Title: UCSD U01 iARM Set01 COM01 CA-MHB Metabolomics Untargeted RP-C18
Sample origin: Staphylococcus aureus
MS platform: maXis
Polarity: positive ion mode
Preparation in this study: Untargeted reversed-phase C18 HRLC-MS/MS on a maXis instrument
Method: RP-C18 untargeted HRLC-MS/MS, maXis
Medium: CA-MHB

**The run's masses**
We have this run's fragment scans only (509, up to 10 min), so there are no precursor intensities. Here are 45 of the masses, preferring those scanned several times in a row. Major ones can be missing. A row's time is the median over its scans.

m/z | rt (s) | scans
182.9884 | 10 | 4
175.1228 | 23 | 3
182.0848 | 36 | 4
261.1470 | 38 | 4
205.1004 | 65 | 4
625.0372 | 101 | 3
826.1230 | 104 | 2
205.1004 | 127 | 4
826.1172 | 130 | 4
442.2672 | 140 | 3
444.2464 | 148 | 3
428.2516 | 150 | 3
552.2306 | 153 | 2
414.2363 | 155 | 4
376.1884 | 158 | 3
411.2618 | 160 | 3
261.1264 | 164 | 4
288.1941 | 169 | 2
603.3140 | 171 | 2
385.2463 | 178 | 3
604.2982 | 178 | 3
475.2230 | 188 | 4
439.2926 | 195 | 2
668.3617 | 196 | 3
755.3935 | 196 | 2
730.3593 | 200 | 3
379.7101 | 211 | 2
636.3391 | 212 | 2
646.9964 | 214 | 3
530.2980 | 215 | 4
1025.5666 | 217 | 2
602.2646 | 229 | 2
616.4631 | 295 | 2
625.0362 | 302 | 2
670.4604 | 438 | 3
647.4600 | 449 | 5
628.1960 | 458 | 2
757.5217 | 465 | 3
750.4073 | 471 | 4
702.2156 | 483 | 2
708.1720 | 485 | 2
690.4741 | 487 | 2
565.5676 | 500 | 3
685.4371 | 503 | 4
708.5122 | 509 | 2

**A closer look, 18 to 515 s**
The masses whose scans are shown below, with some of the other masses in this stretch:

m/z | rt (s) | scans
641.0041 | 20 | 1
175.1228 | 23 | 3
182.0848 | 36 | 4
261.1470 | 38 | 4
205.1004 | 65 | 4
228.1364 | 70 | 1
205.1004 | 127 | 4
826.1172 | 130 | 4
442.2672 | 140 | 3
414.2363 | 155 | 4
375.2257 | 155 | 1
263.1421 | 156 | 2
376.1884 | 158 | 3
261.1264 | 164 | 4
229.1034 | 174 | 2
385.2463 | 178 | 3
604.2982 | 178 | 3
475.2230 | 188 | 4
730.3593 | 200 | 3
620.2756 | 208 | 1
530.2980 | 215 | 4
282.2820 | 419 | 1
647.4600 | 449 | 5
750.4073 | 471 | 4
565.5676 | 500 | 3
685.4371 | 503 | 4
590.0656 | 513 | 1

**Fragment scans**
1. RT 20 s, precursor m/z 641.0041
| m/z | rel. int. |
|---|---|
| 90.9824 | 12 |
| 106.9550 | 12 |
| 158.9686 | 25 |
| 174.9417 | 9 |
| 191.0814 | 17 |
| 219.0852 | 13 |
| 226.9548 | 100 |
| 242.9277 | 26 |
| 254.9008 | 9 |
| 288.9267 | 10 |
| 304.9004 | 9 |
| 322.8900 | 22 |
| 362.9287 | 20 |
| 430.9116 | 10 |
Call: Reads as inorganic or metal-containing ion.

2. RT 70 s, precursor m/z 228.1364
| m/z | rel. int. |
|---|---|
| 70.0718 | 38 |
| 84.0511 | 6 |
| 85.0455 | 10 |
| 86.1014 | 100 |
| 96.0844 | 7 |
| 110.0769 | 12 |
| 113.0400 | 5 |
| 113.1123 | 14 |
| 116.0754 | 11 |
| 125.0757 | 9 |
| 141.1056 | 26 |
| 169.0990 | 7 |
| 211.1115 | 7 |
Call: Tentative composition C10H18N3O3+. This spectrum alone may not be enough to confirm it. Much of the strong signal is not assigned to this ion.

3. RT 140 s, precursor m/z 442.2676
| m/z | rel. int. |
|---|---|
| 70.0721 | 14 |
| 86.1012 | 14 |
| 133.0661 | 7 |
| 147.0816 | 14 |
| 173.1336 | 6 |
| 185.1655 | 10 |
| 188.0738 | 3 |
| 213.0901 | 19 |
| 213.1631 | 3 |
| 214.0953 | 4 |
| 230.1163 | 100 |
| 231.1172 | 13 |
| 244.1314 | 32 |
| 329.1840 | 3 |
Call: Ion C20H36N5O6+, likely [M+H]+ of C20H35N5O6; structure open. A better scan would help confirm this.
Peak assignments:
- 213.0901 C14H13O2+
- 185.1655 C10H21N2O+
- 173.1336 C13H17+
- 147.0816 C10H11O+
- 133.0661 C9H9O+
Possible structures for C20H35N5O6 [M+H]+ (probability):
- CCC(C)C(N)C(=O)NC(C(=O)N1CCCC1C(=O)NC(CC(N)=O)C(=O)O)C(C)C (in silico) 0.07
- CC(C)CC(N)C(=O)NC(C(=O)N1CCCC1C(=O)NC(CC(N)=O)C(=O)O)C(C)C (in silico) 0.03
- none of these 0.90

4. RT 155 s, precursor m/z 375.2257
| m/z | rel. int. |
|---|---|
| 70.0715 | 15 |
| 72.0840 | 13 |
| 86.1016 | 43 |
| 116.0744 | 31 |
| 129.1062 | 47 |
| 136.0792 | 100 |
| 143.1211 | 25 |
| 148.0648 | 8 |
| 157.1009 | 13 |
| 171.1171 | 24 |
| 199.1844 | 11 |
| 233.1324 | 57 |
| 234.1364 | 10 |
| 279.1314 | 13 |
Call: Not annotated.

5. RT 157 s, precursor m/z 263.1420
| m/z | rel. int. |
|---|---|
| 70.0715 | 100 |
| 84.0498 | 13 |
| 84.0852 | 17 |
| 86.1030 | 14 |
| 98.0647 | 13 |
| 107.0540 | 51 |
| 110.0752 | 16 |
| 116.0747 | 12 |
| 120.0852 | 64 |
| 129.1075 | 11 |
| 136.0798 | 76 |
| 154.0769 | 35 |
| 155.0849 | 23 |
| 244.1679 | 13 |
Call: Tentative composition C14H19N2O3+. This spectrum alone may not be enough to confirm it. Much of the strong signal is not assigned to this ion.

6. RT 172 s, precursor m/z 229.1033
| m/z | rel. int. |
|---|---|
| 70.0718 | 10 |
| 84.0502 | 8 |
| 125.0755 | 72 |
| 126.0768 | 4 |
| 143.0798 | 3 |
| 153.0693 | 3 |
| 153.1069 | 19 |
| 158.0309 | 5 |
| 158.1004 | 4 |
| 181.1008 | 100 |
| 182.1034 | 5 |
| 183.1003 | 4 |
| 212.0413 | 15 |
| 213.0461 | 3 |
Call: Tentative composition C10H17N2O2S+. A better scan would help confirm this.

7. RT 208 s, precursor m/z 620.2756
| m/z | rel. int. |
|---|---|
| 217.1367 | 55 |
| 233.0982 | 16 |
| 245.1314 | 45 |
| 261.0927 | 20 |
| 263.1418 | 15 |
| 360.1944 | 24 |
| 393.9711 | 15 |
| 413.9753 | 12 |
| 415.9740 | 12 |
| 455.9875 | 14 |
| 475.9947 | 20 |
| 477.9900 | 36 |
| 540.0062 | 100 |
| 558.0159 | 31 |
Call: Ion C29H42N5O8S+, likely [M+H]+ of C29H41N5O8S; structure open. Much of the strong signal is not assigned to this ion.

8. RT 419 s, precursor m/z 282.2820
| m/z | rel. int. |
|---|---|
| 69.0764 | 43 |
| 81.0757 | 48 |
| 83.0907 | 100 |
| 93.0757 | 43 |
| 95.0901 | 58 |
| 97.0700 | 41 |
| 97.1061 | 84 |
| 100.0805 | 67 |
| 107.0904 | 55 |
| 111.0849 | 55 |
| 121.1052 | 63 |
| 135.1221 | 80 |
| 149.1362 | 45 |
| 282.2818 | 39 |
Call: Tentative composition C18H36NO+. A better scan would help confirm this. Much of the strong signal is not assigned to this ion.

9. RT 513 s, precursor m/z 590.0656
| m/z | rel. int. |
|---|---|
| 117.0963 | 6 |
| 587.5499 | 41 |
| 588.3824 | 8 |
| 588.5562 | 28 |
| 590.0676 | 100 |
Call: Reads as inorganic or metal-containing ion. A better scan would help confirm this.

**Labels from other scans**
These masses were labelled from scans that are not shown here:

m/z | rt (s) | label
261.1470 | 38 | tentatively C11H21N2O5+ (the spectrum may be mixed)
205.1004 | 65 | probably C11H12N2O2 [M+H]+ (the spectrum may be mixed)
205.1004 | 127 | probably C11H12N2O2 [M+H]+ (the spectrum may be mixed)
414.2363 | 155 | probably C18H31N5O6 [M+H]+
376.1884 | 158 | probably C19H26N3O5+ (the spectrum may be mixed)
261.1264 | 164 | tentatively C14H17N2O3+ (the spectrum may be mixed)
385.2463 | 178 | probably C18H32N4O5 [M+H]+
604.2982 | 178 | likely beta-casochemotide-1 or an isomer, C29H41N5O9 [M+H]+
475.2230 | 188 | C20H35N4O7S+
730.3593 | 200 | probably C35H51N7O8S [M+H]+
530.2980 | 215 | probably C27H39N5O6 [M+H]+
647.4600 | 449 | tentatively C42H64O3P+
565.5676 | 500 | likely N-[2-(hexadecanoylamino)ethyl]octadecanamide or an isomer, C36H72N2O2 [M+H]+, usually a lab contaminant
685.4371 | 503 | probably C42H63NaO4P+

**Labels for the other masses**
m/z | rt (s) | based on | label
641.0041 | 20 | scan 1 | probably an inorganic or metal-containing ion
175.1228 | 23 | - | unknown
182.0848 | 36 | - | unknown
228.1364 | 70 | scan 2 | tentatively C10H18N3O3+ (the spectrum may be mixed)
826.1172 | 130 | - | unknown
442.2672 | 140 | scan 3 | probably C20H35N5O6 [M+H]+
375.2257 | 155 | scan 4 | unknown
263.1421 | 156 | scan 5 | tentatively C14H19N2O3+ (the spectrum may be mixed)
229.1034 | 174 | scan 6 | tentatively C10H17N2O2S+
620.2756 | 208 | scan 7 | probably C29H41N5O8S [M+H]+ (the spectrum may be mixed)
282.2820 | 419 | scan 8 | tentatively C18H36NO+ (the spectrum may be mixed)
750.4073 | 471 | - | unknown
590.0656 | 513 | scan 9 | probably an inorganic or metal-containing ion